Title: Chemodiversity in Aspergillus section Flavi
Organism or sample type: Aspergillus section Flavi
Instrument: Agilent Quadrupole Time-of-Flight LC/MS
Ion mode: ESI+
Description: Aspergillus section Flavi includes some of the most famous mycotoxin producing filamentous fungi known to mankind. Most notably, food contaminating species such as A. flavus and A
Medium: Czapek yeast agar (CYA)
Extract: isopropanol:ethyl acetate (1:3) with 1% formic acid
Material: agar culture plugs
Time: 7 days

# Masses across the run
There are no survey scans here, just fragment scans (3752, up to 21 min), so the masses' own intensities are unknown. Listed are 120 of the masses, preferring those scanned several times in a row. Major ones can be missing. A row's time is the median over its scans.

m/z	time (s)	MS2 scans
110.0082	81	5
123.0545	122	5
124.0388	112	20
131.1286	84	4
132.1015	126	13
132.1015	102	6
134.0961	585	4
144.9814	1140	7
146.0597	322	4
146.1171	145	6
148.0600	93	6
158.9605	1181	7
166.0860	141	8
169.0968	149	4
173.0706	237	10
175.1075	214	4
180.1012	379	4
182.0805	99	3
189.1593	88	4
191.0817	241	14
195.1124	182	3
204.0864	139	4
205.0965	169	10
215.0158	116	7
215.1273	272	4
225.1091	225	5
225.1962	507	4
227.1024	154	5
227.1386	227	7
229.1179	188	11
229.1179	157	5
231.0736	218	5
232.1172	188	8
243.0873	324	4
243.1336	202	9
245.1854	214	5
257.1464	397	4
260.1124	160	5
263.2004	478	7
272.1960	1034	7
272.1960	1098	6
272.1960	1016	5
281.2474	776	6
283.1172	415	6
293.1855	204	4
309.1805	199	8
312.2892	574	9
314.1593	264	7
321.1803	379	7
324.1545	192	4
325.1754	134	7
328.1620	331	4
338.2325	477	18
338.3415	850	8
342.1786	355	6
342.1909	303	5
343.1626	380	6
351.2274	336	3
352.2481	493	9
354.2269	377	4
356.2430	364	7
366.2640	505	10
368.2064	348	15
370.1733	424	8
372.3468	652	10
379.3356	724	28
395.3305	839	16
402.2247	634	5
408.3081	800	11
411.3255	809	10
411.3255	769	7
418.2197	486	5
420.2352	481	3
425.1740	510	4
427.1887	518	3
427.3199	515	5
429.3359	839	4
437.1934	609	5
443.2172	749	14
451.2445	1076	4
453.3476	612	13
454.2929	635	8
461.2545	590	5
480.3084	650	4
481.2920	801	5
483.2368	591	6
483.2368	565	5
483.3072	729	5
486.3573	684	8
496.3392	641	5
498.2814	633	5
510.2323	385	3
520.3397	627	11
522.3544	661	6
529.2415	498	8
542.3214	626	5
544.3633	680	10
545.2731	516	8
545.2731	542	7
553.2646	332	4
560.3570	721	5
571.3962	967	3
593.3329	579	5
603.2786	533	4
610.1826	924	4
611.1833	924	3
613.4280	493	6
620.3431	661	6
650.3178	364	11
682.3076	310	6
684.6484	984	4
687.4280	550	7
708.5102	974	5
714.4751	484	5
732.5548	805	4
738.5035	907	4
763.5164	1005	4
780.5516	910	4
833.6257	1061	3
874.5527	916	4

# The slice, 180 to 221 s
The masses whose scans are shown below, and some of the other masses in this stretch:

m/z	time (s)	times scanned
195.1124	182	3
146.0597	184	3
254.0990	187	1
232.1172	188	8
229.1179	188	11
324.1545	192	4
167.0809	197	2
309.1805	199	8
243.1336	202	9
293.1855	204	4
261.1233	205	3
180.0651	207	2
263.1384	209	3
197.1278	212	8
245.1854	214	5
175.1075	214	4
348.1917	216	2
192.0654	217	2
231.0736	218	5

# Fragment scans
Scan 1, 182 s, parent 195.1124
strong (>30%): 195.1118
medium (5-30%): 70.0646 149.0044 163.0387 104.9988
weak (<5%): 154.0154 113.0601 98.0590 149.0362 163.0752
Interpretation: C10H15N2O2+; most likely C10H14N2O2 as [M+H]+. No structure assigned.

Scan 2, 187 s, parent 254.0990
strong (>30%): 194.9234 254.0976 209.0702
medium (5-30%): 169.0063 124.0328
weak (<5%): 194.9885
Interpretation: The ion is C10H17NNaO5+. This ion alone may not settle the call. Much of the strong signal is not assigned to this ion.

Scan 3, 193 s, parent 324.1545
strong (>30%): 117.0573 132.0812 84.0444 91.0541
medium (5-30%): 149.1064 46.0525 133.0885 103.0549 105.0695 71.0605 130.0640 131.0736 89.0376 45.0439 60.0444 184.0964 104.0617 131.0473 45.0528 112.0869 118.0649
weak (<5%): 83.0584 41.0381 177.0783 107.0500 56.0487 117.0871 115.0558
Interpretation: C15H22N3O5+; most likely C15H21N3O5 as [M+H]+. No structure assigned. Confidence 0.91. Likely class: Carboxylic acids and derivatives. This scan alone may not settle the call.
Peak formulas, by exact mass:
  60.0444 C2H6NO+
  71.0605 C3H7N2+
  84.0444 C4H6NO+
  89.0376 C7H5+
  91.0541 C7H7+
  103.0549 C8H7+
  105.0695 C8H9+
  112.0869 C5H10N3+
  117.0573 C8H7N+•
  118.0649 C8H8N+
  130.0640 C9H8N+
  132.0812 C9H10N+
  133.0885 C9H11N+•
  149.1064 C9H13N2+
  184.0964 C9H14NO3+

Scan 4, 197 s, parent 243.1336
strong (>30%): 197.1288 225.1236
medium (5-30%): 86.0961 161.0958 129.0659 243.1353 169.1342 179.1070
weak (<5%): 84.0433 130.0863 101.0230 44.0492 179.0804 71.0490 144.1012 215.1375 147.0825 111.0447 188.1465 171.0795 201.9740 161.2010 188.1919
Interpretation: C11H19N2O4+; most likely C11H18N2O4 as [M+H]+. No structure assigned. Confidence 0.80. Likely class: Carboxylic acids and derivatives.
Structure candidates for C11H18N2O4 [M+H]+, most likely first:
  3-(5-butan-2-yl-3,6-dioxopiperazin-2-yl)propanoic acid, CCC(C)C1NC(=O)C(CCC(=O)O)NC1=O (0.07)
  PyroglutamylIsoleucine, CCC(C)C(NC(=O)C1CCC(=O)N1)C(=O)O (0.06)
  Pyroglutamylleucine, CC(C)CC(NC(=O)C1CCC(=O)N1)C(=O)O (0.05)
  other (0.82)
Peak formulas, by exact mass:
  84.0433 C4H6NO+
  86.0961 C5H12N+
  129.0659 C5H9N2O2+
  197.1288 C10H17N2O2+ (CH2O2 lost)
  225.1236 C11H17N2O3+ (H2O lost)
  243.1353 C11H19N2O4+ precursor

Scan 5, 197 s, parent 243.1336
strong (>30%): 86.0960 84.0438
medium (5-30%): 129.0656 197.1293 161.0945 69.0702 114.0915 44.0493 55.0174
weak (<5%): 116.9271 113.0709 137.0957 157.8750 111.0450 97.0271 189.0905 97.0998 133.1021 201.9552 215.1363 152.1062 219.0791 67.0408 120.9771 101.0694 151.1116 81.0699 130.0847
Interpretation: The ion is C11H19N2O4+. Confidence 1.00. Likely class: Carboxylic acids and derivatives.
Peak formulas, by exact mass:
  44.0493 C2H6N+
  55.0174 C3H3O+
  69.0702 C5H9+
  84.0438 C4H6NO+
  86.0960 C5H12N+
  113.0709 C5H9N2O+
  114.0915 C6H12NO+
  129.0656 C5H9N2O2+
  137.0957 C9H13O+

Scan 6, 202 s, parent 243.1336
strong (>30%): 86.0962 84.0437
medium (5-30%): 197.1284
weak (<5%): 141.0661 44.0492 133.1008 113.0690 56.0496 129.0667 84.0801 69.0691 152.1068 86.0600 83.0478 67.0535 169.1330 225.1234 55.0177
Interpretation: The ion is C11H19N2O4+. Confidence 1.00. Likely class: Carboxylic acids and derivatives.
Peak formulas, by exact mass:
  84.0437 C4H6NO+
  86.0962 C5H12N+
  141.0661 C6H9N2O2+
  197.1284 C10H17N2O2+ (CH2O2 lost)

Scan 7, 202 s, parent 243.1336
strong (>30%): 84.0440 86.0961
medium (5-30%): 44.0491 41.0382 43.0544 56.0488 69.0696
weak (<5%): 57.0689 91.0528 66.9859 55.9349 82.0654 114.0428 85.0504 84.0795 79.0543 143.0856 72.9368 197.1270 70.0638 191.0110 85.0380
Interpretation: C11H19N2O4+; most likely C11H18N2O4 as [M+H]+. No structure assigned. Confidence 0.72. Likely class: Carboxylic acids and derivatives.
Structure candidates, most likely first:
  Pyroglutamylleucine, CC(C)CC(NC(=O)C1CCC(=O)N1)C(=O)O as [M+H]+ (0.16)
  CC(C)CC1NC(=O)C(CCC(=O)O)NC1=O as [M+H]+ (0.04)
  Glu-Leu, CC(C)CC(NC(=O)C(N)CCC(=O)O)C(=O)O as [M+H-H2O]+ (0.03)
  other (0.77)
Peak formulas, by exact mass:
  41.0382 C3H5+
  43.0544 C3H7+
  44.0491 C2H6N+
  56.0488 C3H6N+
  57.0689 C4H9+
  69.0696 C5H9+
  84.0440 C4H6NO+
  86.0961 C5H12N+

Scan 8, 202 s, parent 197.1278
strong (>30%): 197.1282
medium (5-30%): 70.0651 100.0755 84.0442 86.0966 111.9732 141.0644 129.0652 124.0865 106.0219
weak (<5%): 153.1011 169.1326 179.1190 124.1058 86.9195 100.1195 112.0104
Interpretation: The ion is C10H17N2O2+. Confidence 0.99. Likely class: Carboxylic acids and derivatives. May be an in-source fragment.
Peak formulas, by exact mass:
  70.0651 C4H8N+
  84.0442 C4H6NO+
  86.0966 C5H12N+
  100.0755 C5H10NO+ (C5H7NO lost)
  129.0652 C5H9N2O2+ (C5H8 lost)
  153.1011 C8H13N2O+ (C2H4O lost)
  169.1326 C9H17N2O+ (CO lost)
  197.1282 C10H17N2O2+ precursor

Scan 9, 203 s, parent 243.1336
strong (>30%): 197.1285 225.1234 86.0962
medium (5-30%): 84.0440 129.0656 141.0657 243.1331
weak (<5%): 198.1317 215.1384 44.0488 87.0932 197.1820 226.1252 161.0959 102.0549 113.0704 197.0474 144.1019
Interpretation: C11H19N2O4+; most likely C11H18N2O4 as [M+H]+. No structure assigned. Confidence 0.83. Likely class: Carboxylic acids and derivatives.
Structure candidates for C11H18N2O4 [M+H]+, most likely first:
  3-(5-butan-2-yl-3,6-dioxopiperazin-2-yl)propanoic acid, CCC(C)C1NC(=O)C(CCC(=O)O)NC1=O (0.07)
  PyroglutamylIsoleucine, CCC(C)C(NC(=O)C1CCC(=O)N1)C(=O)O (0.06)
  Pyroglutamylleucine, CC(C)CC(NC(=O)C1CCC(=O)N1)C(=O)O (0.05)
  other (0.82)
Peak formulas, by exact mass:
  84.0440 C4H6NO+
  86.0962 C5H12N+
  129.0656 C5H9N2O2+
  141.0657 C6H9N2O2+
  197.1285 C10H17N2O2+ (CH2O2 lost)
  225.1234 C11H17N2O3+ (H2O lost)
  243.1331 C11H19N2O4+ precursor

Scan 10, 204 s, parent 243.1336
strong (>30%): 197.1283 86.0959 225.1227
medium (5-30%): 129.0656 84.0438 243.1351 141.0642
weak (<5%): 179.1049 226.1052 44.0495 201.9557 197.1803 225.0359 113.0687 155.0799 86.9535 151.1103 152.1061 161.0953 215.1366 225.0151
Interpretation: C11H19N2O4+; most likely C11H18N2O4 as [M+H]+. No structure assigned. Confidence 0.83. Likely class: Carboxylic acids and derivatives.
Structure candidates for C11H18N2O4 [M+H]+, most likely first:
  3-(5-butan-2-yl-3,6-dioxopiperazin-2-yl)propanoic acid, CCC(C)C1NC(=O)C(CCC(=O)O)NC1=O (0.07)
  PyroglutamylIsoleucine, CCC(C)C(NC(=O)C1CCC(=O)N1)C(=O)O (0.06)
  Pyroglutamylleucine, CC(C)CC(NC(=O)C1CCC(=O)N1)C(=O)O (0.05)
  other (0.82)
Peak formulas, by exact mass:
  84.0438 C4H6NO+
  86.0959 C5H12N+
  129.0656 C5H9N2O2+
  197.1283 C10H17N2O2+ (CH2O2 lost)
  225.1227 C11H17N2O3+ (H2O lost)
  243.1351 C11H19N2O4+ precursor

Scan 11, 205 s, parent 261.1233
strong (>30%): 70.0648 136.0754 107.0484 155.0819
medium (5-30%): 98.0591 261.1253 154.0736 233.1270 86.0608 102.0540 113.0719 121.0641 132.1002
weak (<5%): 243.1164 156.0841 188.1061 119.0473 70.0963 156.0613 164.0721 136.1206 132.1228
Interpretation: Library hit: cyclo(tyrosyl-prolyl); C14H16N2O3; [M+H]+; O=C1NC(Cc2ccc(O)cc2)C(=O)N2CCCC12. Compound class: Organic acids and derivatives > Carboxylic acids and derivatives.
Peak formulas, by exact mass:
  70.0648 C4H8N+ pyrrolinium (proline/pyrrolidine immonium)
  98.0591 C5H8NO+
  107.0484 C7H7O+ hydroxybenzyl
  136.0754 C8H10NO+ tyrosine immonium
  154.0736 C7H10N2O2+•
  155.0819 C7H11N2O2+ (piece *C1NC(=O)C2CCCN2C1=O)
  188.1061 C12H14NO+ (C2H3NO2 lost)
  233.1270 C13H17N2O2+ (CO lost)
  261.1253 C14H17N2O3+ precursor

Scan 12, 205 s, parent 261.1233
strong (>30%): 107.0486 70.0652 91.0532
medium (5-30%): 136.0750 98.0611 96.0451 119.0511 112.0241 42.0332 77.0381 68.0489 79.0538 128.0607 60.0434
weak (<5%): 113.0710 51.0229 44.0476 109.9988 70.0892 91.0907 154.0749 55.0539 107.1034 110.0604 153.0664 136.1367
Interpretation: C14H16N2O3, [M+H]+: cyclo(tyrosyl-prolyl) or an isomer (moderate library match). O=C1NC(Cc2ccc(O)cc2)C(=O)N2CCCC12. Class: Organic acids and derivatives > Carboxylic acids and derivatives.
Peak formulas, by exact mass:
  70.0652 C4H8N+
  77.0381 C6H5+
  79.0538 C6H7+
  91.0532 C7H7+
  107.0486 C7H7O+
  110.0604 C6H8NO+
  113.0710 C5H9N2O+
  136.0750 C8H10NO+
  153.0664 C7H9N2O2+

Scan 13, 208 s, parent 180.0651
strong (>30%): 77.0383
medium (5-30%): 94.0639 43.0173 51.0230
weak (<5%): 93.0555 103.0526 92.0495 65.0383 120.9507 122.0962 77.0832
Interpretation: C9H10NO3+; most likely C9H9NO3 as [M+H]+. No structure assigned. Confidence 0.98.
Structure candidates for C9H9NO3 [M+H]+, most likely first:
  4-Acetamidobenzoic acid, CC(=O)Nc1ccc(C(=O)O)cc1 (0.34)
  other (0.66)
Peak formulas, by exact mass:
  43.0173 C2H3O+
  51.0230 C4H3+
  77.0383 C6H5+
  94.0639 C6H8N+ (C3H2O3 lost)

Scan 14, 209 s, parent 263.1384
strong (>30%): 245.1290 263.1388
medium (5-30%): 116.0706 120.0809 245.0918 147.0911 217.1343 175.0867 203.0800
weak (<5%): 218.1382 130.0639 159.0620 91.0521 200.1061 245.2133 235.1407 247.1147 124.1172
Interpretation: The ion is C14H19N2O3+. Confidence 1.00.
Peak formulas, by exact mass:
  116.0706 C5H10NO2+
  120.0809 C8H10N+
  130.0639 C9H8N+
  147.0911 C9H11N2+
  175.0867 C10H11N2O+ (C4H8O2 lost)
  203.0800 C11H11N2O2+ (C3H8O lost)
  245.1290 C14H17N2O2+ (H2O lost)
  263.1388 C14H19N2O3+ precursor

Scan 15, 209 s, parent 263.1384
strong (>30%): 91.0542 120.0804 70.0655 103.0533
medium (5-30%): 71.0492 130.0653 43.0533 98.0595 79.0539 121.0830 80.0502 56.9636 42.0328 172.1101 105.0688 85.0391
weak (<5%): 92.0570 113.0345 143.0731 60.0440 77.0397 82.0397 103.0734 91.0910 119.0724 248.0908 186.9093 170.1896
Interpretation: C14H19N2O3+; most likely C14H18N2O3 as [M+H]+. No structure assigned. Confidence 0.92. Likely class: Carboxylic acids and derivatives.
Structure candidates for C14H18N2O3 [M+H]+, most likely first:
  O=C1NC(Cc2ccccc2)C(=O)NC1CCCO (in silico) (0.19)
  CC(C)C1(O)NC(=O)C(Cc2ccccc2)NC1=O (in silico) (0.04)
  other (0.77)
Peak formulas, by exact mass:
  42.0328 C2H4N+
  43.0533 C3H7+
  70.0655 C4H8N+
  71.0492 C4H7O+
  79.0539 C6H7+
  80.0502 C5H6N+
  85.0391 C3H5N2O+
  91.0542 C7H7+
  98.0595 C5H8NO+
  103.0533 C8H7+
  105.0688 C8H9+
  113.0345 C4H5N2O2+
  120.0804 C8H10N+
  130.0653 C9H8N+

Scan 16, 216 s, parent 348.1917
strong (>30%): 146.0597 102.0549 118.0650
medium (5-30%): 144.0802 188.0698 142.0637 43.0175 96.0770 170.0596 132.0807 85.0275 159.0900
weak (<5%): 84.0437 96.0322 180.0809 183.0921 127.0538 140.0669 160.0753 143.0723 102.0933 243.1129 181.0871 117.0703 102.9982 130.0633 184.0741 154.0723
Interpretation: C18H26N3O4+; most likely C18H26N3O4 as [M]+. No structure assigned. Confidence 0.84. Likely class: Carboxylic acids and derivatives. This scan alone may not settle the call.
Structure candidates for C18H26N3O4 [M]+, most likely first:
  C[N+](C)(C)CC(O)CC(=O)NC(Cc1c[nH]c2ccccc12)C(=O)O (in silico) (0.15)
  other (0.85)
Peak formulas, by exact mass:
  43.0175 C2H3O+
  84.0437 C4H6NO+
  85.0275 C4H5O2+
  102.0549 C4H8NO2+
  118.0650 C8H8N+
  132.0807 C9H10N+
  144.0802 C10H10N+
  146.0597 C9H8NO+
  170.0596 C11H8NO+
  180.0809 C13H10N+
  183.0921 C12H11N2+
  188.0698 C11H10NO2+

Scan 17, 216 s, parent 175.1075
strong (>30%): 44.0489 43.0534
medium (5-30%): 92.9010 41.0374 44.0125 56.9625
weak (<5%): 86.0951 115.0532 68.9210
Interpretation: C7H15N2O3+; most likely C7H14N2O3 as [M+H]+. No structure assigned. Confidence 0.98. Likely class: Carboxylic acids and derivatives.
Structure candidates for C7H14N2O3 [M+H]+, most likely first:
  CC(C)CC(NC(N)=O)C(=O)O (0.12)
  carbamoyl (2S)-2-amino-4-methylpentanoate, CC(C)CC(N)C(=O)OC(N)=O (0.06)
  other (0.82)
Peak formulas, by exact mass:
  43.0534 C3H7+
  44.0125 CH2NO+
  44.0489 C2H6N+

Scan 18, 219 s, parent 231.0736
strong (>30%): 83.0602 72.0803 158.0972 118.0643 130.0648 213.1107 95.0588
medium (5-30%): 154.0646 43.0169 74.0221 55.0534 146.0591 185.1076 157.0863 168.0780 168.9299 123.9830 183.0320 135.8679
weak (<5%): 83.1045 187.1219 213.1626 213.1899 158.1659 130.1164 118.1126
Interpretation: Tentative composition C10H12N2NaO3+. Confidence 0.66.
Structure candidates for C10H12N2O3 [M+Na]+, most likely first:
  Kynurenine, Nc1ccccc1C(=O)CC(N)C(=O)O (0.13)
  other (0.87)
Peak formulas, by exact mass:
  43.0169 C2H3O+
  55.0534 C4H7+
  72.0803 C4H10N+
  83.0602 C4H7N2+
  118.0643 C8H8N+
  130.0648 C9H8N+
  146.0591 C9H8NO+ (CH4NNaO2 lost)
  157.0863 C9H12NNa+•

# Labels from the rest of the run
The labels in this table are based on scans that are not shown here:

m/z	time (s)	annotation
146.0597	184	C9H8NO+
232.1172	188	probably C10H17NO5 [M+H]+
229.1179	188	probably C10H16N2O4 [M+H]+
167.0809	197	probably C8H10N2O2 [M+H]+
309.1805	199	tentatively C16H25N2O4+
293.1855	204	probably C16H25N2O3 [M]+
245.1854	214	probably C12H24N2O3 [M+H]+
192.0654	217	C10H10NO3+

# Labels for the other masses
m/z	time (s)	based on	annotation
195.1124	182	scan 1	probably C10H14N2O2 [M+H]+
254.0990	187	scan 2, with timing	probably [M+Na]+ of the molecule that gives 232.1172 (C10H17NO5)
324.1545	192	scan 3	probably C15H21N3O5 [M+H]+
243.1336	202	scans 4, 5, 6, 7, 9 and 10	probably C11H18N2O4 [M+H]+
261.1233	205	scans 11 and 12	putatively cyclo(tyrosyl-prolyl), C14H16N2O3 [M+H]+
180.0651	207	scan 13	probably C9H9NO3 [M+H]+
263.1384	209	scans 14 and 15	probably C14H18N2O3 [M+H]+
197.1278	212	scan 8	C10H17N2O2+
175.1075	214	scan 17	probably C7H14N2O3 [M+H]+
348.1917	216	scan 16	probably C18H26N3O4 [M]+
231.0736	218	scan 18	tentatively C10H12N2NaO3+

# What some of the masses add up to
- At 188 s, 2 masses probably come from one molecule, C10H17NO5: 232.1172 [M+H]+ and 254.0990 [M+Na]+.